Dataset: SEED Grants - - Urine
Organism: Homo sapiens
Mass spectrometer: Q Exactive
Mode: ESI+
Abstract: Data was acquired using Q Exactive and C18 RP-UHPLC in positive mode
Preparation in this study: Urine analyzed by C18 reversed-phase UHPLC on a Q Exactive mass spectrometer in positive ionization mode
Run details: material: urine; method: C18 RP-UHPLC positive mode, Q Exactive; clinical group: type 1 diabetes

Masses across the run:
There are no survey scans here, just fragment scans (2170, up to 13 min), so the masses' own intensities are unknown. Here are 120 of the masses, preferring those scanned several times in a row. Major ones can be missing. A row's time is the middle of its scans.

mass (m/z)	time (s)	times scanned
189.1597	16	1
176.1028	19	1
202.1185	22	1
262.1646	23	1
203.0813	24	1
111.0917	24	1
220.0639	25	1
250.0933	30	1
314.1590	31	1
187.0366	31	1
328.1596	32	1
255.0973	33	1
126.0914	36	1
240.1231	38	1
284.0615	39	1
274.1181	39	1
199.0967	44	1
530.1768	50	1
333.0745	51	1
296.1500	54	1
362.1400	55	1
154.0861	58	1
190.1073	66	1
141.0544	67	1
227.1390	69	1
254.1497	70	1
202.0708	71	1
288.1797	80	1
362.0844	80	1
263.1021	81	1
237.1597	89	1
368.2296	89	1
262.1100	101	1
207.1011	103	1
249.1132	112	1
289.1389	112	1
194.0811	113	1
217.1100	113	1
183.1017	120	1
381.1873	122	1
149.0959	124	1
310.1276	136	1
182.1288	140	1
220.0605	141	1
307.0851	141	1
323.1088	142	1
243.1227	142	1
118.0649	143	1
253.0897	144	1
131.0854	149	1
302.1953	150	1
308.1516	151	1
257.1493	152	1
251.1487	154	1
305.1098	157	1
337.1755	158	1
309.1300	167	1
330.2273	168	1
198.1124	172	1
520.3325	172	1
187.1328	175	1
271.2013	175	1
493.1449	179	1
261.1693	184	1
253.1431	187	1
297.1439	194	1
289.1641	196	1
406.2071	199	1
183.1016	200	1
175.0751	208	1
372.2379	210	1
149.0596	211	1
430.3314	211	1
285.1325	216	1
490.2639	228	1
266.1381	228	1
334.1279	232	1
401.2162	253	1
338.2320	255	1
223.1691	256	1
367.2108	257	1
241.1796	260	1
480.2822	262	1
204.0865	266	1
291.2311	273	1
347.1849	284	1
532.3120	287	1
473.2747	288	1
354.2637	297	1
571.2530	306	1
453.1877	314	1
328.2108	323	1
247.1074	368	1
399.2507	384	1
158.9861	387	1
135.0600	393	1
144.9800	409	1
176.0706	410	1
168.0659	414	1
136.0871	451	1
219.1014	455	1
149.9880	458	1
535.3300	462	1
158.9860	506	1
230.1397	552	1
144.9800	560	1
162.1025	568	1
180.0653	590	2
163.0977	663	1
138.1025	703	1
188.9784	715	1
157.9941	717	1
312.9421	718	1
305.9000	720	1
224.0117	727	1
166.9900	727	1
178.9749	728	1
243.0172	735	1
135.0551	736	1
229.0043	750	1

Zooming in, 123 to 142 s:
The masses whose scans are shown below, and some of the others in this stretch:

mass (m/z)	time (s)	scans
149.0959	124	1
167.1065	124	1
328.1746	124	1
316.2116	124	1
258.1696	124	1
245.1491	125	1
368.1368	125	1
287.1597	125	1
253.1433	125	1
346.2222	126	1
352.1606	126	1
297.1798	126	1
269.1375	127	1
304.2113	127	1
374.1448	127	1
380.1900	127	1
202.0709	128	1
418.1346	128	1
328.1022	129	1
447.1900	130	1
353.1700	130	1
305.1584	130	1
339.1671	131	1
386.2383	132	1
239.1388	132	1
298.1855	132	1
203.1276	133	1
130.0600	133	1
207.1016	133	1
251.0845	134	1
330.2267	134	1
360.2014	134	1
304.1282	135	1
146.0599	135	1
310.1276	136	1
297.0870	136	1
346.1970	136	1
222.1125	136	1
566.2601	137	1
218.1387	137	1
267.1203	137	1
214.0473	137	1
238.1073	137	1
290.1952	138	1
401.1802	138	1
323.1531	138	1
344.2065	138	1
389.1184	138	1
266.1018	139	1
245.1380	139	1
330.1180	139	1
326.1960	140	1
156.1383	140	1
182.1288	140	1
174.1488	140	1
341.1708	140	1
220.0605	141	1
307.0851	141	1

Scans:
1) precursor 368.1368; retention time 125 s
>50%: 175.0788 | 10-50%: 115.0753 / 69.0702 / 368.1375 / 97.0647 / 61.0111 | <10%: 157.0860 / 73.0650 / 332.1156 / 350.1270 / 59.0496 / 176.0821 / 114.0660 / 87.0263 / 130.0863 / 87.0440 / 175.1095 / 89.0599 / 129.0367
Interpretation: Formula candidates: C14H26NO8S+ 0.51. If right, neutral C14H25NO8S, [M+H]+. Assuming C14H26NO8S+: fragment formulas: 350.1270 C14H24NO7S+, 332.1156 C14H22NO6S+, 175.0788 C8H15O2S+, 157.0860 C8H13O3+, 115.0753 C6H11O2+, 97.0647 C6H9O+, 73.0650 C4H9O+, 69.0702 C5H9+, 61.0111 C2H5S+, 59.0496 C3H7O+. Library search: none.

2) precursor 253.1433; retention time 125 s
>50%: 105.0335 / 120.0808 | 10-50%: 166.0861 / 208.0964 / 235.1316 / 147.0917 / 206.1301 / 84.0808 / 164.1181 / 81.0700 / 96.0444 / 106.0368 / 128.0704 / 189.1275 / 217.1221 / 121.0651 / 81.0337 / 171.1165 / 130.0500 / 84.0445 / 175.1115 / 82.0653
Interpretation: Precursor loses 2 H2O to 217.1221, CH2O2 + H2O to 189.1275. Low-mass fragments fit 164.1181 C9H14N3+, 147.0917 C9H11N2+, 121.0651 C8H9O+, 120.0808 C8H10N+, 84.0808 C5H10N+, 82.0653 C5H8N+, 81.0700 C6H9+, 81.0337 C5H5O+. Possible markers: 120.0808 (phenylalanine immonium), 84.0808 (lysine or pipecolate immonium). Formula: undetermined. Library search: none.

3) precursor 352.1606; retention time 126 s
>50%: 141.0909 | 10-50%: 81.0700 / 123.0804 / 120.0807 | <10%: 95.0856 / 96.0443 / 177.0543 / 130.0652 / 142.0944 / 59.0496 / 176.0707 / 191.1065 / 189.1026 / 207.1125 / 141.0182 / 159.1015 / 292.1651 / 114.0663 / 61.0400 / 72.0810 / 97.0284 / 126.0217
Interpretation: Ion formula probably C14H26NO9+. Another ion of the same compound would help confirm this.
Peak formulas, by exact mass:
- 59.0496 C3H7O+
- 81.0700 C6H9+
- 95.0856 C7H11+
- 96.0443 C5H6NO+
- 120.0807 C8H10N+
- 123.0804 C8H11O+
- 130.0652 C9H8N+
- 141.0909 C8H13O2+
- 177.0543 C10H9O3+

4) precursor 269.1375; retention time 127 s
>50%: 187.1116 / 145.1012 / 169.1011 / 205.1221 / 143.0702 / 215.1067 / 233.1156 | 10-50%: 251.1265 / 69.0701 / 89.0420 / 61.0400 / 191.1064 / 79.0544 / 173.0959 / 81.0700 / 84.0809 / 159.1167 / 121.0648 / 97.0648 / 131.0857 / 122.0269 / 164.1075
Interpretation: Precursor loses H2O to 251.1265, 2 H2O to 233.1156, 3 H2O to 215.1067, CH2O2 + H2O to 205.1221. Low-mass fragments fit 169.1011 C13H13+, 164.1075 C10H14NO+, 159.1167 C12H15+, 145.1012 C11H13+, 131.0857 C10H11+, 84.0809 C5H10N+, 81.0700 C6H9+, 79.0544 C6H7+, 69.0701 C5H9+. Possible markers: 84.0809 (lysine or pipecolate immonium). Formula: undetermined. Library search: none.

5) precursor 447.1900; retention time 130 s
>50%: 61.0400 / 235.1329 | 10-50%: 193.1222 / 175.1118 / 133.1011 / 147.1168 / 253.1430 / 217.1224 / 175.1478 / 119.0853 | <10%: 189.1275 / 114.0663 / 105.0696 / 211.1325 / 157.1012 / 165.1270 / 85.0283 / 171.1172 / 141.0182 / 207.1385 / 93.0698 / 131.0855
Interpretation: Low-mass fragments fit 147.1168 C11H15+, 133.1011 C10H13+, 119.0853 C9H11+, 105.0696 C8H9+. Formula candidates: C26H27N2O5+ 0.18; C18H31N4O7S+ 0.09. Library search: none.

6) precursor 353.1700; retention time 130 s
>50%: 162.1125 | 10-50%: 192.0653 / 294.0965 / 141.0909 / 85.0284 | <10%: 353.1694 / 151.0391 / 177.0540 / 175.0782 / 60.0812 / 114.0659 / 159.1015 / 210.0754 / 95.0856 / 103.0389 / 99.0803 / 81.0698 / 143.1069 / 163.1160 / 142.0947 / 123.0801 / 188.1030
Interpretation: Precursor loses C3H9N to 294.0965. Low-mass fragments fit 114.0659 C4H8N3O+, 85.0284 C4H5O2+, 60.0812 C3H10N+. Formula candidates: C17H25N2O6+ 0.46. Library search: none.

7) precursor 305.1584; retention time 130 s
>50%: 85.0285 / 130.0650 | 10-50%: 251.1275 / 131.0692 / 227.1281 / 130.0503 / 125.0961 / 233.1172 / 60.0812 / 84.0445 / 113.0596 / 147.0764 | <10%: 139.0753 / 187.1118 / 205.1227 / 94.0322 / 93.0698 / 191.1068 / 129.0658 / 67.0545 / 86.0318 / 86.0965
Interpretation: Precursor loses 3 H2O to 251.1275, C6H12O6 to 125.0961. Low-mass fragments fit 147.0764 C5H11N2O3+, 130.0503 C5H8NO3+, 129.0658 C5H9N2O2+, 125.0961 C8H13O+, 93.0698 C7H9+, 86.0965 C5H12N+, 85.0285 C4H5O2+, 84.0445 C4H6NO+, 67.0545 C5H7+, 60.0812 C3H10N+. Possible markers: 85.0285 (the acylcarnitine marker). Formula: undetermined. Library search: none.

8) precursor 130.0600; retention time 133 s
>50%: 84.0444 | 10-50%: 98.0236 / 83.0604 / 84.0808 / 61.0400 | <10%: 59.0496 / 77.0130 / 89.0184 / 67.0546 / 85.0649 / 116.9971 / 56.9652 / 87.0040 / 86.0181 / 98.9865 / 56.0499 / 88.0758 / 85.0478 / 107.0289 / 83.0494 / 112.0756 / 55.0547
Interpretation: Low-mass fragments fit 98.0236 C4H4NO2+, 84.0444 C4H6NO+, 83.0604 C4H7N2+, 59.0496 C3H7O+. Possible markers: 84.0444 (glutamate or glutamine fragment). Formula: undetermined. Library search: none.

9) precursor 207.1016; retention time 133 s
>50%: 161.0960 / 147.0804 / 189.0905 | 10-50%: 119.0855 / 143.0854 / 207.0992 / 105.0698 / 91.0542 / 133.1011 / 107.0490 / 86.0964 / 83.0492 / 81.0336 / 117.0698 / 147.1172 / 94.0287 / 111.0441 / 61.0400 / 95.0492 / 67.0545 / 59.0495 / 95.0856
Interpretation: Precursor loses H2O to 189.0905, CH2O2 to 161.0960, C2H4O2 to 147.0804, CH2O2 + H2O to 143.0854. Low-mass fragments fit 147.1172 C11H15+, 143.0854 C11H11+, 133.1011 C10H13+, 119.0855 C9H11+, 117.0698 C9H9+, 111.0441 C6H7O2+, 105.0698 C8H9+, 95.0856 C7H11+, 95.0492 C6H7O+, 91.0542 C7H7+, 86.0964 C5H12N+, 83.0492 C5H7O+, 81.0336 C5H5O+, 67.0545 C5H7+, 59.0495 C3H7O+. Possible markers: 91.0542 (benzyl or tropylium), 86.0964 (leucine or isoleucine immonium). Formula: undetermined. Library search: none.

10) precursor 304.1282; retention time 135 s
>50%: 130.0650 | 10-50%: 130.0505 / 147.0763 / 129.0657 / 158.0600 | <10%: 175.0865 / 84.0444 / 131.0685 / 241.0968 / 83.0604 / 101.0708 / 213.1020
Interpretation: Likely indol-3-ylacetylglutamine, NC(=O)CCC(NC(=O)Cc1c[nH]c2ccccc12)C(=O)O (C15H17N3O4, [M+H]+). Class: Carboxylic acids and derivatives.
Peak formulas, by exact mass:
- 84.0444 C4H6NO+
- 129.0657 C5H9N2O2+
- 130.0505 C5H8NO3+ (piece *C(CCC(N)=O)C(=O)O)
- 130.0650 C9H8N+ indolylmethyl (quinolinium)
- 147.0763 C5H11N2O3+ (piece *NC(CCC(N)=O)C(=O)O)
- 158.0600 C10H8NO+ (piece *C(=O)Cc1c[nH]c2ccccc12)
- 175.0865 C10H11N2O+ (piece *NC(=O)Cc1c[nH]c2ccccc12)
- 241.0968 C14H13N2O2+ (CH5NO2 lost)
Chance of each structure for C15H17N3O4 [M+H]+:
- 0.72 indol-3-ylacetylglutamine, NC(=O)CCC(NC(=O)Cc1c[nH]c2ccccc12)C(=O)O
- 0.28 none of these

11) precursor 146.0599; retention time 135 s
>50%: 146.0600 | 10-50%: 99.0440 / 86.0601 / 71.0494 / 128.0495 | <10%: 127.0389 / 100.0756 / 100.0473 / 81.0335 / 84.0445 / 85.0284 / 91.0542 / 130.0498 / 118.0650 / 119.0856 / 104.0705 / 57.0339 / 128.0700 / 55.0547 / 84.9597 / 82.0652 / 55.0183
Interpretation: The ion is C9H8NO+.

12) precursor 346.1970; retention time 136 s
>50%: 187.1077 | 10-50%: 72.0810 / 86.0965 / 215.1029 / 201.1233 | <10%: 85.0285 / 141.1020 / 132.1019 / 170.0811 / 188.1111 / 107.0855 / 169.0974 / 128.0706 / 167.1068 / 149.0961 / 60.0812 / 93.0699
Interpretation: Tentatively Asp-Val-Leu, CC(C)CC(NC(=O)C(NC(=O)C(N)CC(=O)O)C(C)C)C(=O)O or a related isomer (C15H27N3O6, [M+H]+).
Peak formulas, by exact mass:
- 72.0810 C4H10N+
- 85.0285 C4H5O2+
- 86.0965 C5H12N+
- 107.0855 C8H11+
- 132.1019 C6H14NO2+
- 141.1020 C7H13N2O+
- 169.0974 C8H13N2O2+
- 170.0811 C8H12NO3+
- 187.1077 C8H15N2O3+
- 201.1233 C9H17N2O3+
- 215.1029 C9H15N2O4+

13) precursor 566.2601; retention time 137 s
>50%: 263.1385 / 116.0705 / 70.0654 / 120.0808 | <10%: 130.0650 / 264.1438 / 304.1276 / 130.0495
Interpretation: Ion formula probably C29H36N5O7+.
Peak formulas, by exact mass:
- 70.0654 C4H8N+
- 116.0705 C5H10NO2+
- 120.0808 C8H10N+
- 130.0650 C9H8N+
- 263.1385 C14H19N2O3+

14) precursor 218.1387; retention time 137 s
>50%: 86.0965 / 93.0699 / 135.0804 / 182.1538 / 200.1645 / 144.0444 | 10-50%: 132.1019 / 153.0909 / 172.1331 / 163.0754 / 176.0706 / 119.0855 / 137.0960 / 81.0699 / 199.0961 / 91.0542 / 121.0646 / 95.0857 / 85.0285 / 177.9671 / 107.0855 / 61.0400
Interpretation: The ion is C10H20NO4+.
Peak formulas, by exact mass:
- 81.0699 C6H9+
- 85.0285 C4H5O2+
- 86.0965 C5H12N+
- 91.0542 C7H7+
- 93.0699 C7H9+
- 95.0857 C7H11+
- 107.0855 C8H11+
- 119.0855 C9H11+
- 121.0646 C8H9O+
- 132.1019 C6H14NO2+ (C4H6O2 lost)
- 135.0804 C9H11O+
- 137.0960 C9H13O+
- 153.0909 C9H13O2+
- 172.1331 C9H18NO2+ (CH2O2 lost)

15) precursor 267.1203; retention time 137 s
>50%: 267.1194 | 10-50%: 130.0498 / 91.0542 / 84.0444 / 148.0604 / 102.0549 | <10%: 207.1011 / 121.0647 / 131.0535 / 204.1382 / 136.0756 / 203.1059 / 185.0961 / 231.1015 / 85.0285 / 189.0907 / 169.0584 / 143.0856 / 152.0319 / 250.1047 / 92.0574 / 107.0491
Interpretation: Ion formula probably C12H20NaO5+. Another ion of the same compound would help confirm this.

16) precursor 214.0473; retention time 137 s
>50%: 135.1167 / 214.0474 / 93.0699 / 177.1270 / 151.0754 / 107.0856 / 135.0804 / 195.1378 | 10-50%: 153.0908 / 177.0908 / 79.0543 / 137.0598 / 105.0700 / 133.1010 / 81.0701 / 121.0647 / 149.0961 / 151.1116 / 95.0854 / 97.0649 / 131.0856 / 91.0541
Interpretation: Ion formula probably C10H9NNaO3+. Another ion of the same compound would help confirm this. Some main peaks are unassigned, so the spectrum may be mixed.

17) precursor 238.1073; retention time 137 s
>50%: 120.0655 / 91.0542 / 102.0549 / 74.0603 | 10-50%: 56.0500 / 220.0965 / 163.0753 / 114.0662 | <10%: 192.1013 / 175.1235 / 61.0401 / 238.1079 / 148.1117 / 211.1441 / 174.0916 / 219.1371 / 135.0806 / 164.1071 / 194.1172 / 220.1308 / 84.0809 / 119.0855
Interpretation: C12H15NO4, [M+H]+: CC(O)C(NC(=O)Cc1ccccc1)C(=O)O or an isomer (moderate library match).
Peak formulas, by exact mass:
- 56.0500 C3H6N+
- 74.0603 C3H8NO+
- 91.0542 C7H7+
- 102.0549 C4H8NO2+
- 120.0655 C4H10NO3+
- 174.0916 C11H12NO+ (CH2O2 + H2O lost)
- 192.1013 C11H14NO2+ (CH2O2 lost)
- 220.0965 C12H14NO3+ (H2O lost)
- 238.1079 C12H16NO4+ (precursor)

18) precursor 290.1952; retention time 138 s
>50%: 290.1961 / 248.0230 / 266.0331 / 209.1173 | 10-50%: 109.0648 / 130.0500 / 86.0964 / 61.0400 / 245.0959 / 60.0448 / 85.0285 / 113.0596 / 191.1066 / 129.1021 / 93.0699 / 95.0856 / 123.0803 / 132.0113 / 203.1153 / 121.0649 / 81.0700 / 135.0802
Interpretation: Ion formula probably C14H28NO5+. This scan alone may not settle the call.
Peak formulas, by exact mass:
- 60.0448 C2H6NO+
- 81.0700 C6H9+
- 85.0285 C4H5O2+
- 86.0964 C5H12N+
- 93.0699 C7H9+
- 95.0856 C7H11+
- 109.0648 C7H9O+
- 113.0596 C6H9O2+
- 121.0649 C8H9O+
- 123.0803 C8H11O+
- 130.0500 C5H8NO3+
- 135.0802 C9H11O+
- 191.1066 C12H15O2+
- 209.1173 C12H17O3+
- 290.1961 C14H28NO5+ (precursor)

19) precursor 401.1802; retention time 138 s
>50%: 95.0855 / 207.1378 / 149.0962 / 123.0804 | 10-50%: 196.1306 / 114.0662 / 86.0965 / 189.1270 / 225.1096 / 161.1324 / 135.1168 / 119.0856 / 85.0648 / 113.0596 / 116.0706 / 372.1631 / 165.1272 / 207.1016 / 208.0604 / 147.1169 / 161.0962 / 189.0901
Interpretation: Low-mass fragments fit 161.1324 C12H17+, 149.0962 C10H13O+, 147.1169 C11H15+, 135.1168 C10H15+, 119.0856 C9H11+, 116.0706 C5H10NO2+, 95.0855 C7H11+, 86.0965 C5H12N+, 85.0648 C5H9O+. Possible markers: 86.0965 (leucine or isoleucine immonium). Formula: undetermined. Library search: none.

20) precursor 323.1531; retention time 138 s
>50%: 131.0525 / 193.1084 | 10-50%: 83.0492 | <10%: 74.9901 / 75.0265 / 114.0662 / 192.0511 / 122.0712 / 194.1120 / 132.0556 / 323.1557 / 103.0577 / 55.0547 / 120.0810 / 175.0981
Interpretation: Low-mass fragments fit 122.0712 C6H8N3+, 83.0492 C5H7O+. Formula candidates: C15H23N4O2S+ 0.21. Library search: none.

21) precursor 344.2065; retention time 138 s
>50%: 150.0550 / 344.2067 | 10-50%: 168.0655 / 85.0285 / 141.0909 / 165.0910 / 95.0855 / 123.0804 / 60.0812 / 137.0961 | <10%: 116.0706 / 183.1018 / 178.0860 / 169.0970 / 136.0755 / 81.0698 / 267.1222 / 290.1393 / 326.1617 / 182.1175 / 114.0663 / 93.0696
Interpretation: Tentatively the lipid CAR 10:2;O2 (C17H29NO6, [M+H]+).
Peak formulas, by exact mass:
- 60.0812 C3H10N+
- 81.0698 C6H9+
- 85.0285 C4H5O2+
- 93.0696 C7H9+
- 95.0855 C7H11+
- 116.0706 C5H10NO2+
- 123.0804 C8H11O+
- 136.0755 C8H10NO+
- 137.0961 C9H13O+
- 141.0909 C8H13O2+
- 150.0550 C8H8NO2+
- 165.0910 C10H13O2+
- 168.0655 C8H10NO3+
- 178.0860 C10H12NO2+
- 182.1175 C10H16NO2+
- 183.1018 C10H15O3+
- 267.1222 C14H19O5+
- 344.2067 C17H30NO6+ (precursor)

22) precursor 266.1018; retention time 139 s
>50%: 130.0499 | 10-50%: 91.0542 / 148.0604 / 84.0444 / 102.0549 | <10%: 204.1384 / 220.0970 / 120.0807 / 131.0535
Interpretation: Putatively N-Phenylacetylglutamic acid (C13H15NO5, [M+H]+): O=C(O)CCC(NC(=O)Cc1ccccc1)C(=O)O.
Peak formulas, by exact mass:
- 84.0444 C4H6NO+
- 91.0542 C7H7+ benzyl/tropylium
- 102.0549 C4H8NO2+
- 130.0499 C5H8NO3+
- 148.0604 C5H10NO4+ (piece *NC(CCC(=O)O)C(=O)O)
- 220.0970 C12H14NO3+ (CH2O2 lost)

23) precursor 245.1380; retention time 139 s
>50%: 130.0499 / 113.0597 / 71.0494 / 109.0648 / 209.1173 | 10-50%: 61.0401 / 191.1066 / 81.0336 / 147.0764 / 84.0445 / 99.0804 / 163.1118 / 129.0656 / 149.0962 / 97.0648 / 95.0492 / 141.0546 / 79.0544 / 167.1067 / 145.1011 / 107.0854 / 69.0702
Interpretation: Precursor loses 2 H2O to 209.1173, 3 H2O to 191.1066, C6H10O4 to 99.0804. Low-mass fragments fit 141.0546 C7H9O3+, 109.0648 C7H9O+, 107.0854 C8H11+, 97.0648 C6H9O+, 95.0492 C6H7O+, 84.0445 C4H6NO+, 81.0336 C5H5O+, 79.0544 C6H7+, 71.0494 C4H7O+, 69.0702 C5H9+. Possible markers: 84.0445 (glutamate or glutamine fragment). Formula: undetermined. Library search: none.

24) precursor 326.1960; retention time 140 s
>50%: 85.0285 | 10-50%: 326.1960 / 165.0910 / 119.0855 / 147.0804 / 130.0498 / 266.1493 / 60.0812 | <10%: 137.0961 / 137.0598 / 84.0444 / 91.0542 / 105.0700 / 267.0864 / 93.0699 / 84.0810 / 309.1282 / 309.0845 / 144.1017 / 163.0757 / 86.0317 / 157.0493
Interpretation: Lipid: CAR 10:3;O (C17H27NO5, [M+H]+). The places of the oxygens and of any double bond are not determined.
Peak formulas, by exact mass:
- 60.0812 C3H10N+
- 84.0444 C4H6NO+
- 84.0810 C5H10N+
- 85.0285 C4H5O2+
- 91.0542 C7H7+
- 93.0699 C7H9+
- 105.0700 C8H9+
- 119.0855 C9H11+
- 130.0498 C5H8NO3+
- 137.0598 C8H9O2+
- 137.0961 C9H13O+
- 144.1017 C7H14NO2+
- 147.0804 C10H11O+
- 157.0493 C7H9O4+
- 163.0757 C10H11O2+
- 165.0910 C10H13O2+
- 326.1960 C17H28NO5+ (precursor)

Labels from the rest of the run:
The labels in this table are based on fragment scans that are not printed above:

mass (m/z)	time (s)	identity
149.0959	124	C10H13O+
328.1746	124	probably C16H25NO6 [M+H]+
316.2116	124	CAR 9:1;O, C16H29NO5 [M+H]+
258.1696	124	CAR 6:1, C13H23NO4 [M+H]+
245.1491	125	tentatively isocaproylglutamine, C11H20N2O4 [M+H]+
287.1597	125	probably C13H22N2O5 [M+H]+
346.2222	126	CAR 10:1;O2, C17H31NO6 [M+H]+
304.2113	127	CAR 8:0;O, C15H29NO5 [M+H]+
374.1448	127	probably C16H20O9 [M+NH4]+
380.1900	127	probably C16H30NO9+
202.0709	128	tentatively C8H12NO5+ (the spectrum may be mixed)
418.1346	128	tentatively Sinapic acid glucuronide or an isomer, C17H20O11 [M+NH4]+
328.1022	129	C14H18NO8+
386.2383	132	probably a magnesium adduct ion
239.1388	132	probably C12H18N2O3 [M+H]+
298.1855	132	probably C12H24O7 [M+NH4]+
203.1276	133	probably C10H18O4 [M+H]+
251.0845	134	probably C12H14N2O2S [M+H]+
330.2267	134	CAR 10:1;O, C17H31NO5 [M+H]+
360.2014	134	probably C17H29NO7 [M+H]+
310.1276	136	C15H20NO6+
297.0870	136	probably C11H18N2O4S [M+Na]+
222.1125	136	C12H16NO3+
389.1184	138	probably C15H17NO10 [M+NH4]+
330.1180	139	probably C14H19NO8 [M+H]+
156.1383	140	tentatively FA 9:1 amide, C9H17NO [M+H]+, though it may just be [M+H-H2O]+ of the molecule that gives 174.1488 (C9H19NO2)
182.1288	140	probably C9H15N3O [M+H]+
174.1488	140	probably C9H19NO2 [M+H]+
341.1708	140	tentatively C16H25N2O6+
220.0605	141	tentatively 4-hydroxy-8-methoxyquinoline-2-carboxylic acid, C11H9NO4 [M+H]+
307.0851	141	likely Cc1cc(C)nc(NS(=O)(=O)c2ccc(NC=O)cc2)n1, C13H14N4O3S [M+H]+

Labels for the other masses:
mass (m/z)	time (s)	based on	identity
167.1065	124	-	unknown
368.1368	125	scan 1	unknown
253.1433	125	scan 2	unknown
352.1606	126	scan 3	tentatively C14H26NO9+
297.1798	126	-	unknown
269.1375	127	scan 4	unknown
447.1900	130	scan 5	unknown
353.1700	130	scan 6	unknown
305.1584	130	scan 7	unknown
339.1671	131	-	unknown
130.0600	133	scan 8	unknown
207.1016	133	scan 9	unknown
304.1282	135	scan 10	likely indol-3-ylacetylglutamine, C15H17N3O4 [M+H]+
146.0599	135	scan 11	probably C9H8NO+
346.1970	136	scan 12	tentatively Asp-Val-Leu or an isomer, C15H27N3O6 [M+H]+
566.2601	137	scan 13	tentatively C29H36N5O7+
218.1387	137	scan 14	C10H20NO4+
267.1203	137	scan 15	tentatively C12H20NaO5+
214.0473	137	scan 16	tentatively C10H9NNaO3+ (the spectrum may be mixed)
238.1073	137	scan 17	tentatively CC(O)C(NC(=O)Cc1ccccc1)C(=O)O or an isomer, C12H15NO4 [M+H]+
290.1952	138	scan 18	tentatively C14H28NO5+
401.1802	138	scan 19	unknown
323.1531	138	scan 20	unknown
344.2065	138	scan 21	tentatively CAR 10:2;O2, C17H29NO6 [M+H]+
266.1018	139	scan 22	putatively N-Phenylacetylglutamic acid, C13H15NO5 [M+H]+
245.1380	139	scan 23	unknown
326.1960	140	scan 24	CAR 10:3;O, C17H27NO5 [M+H]+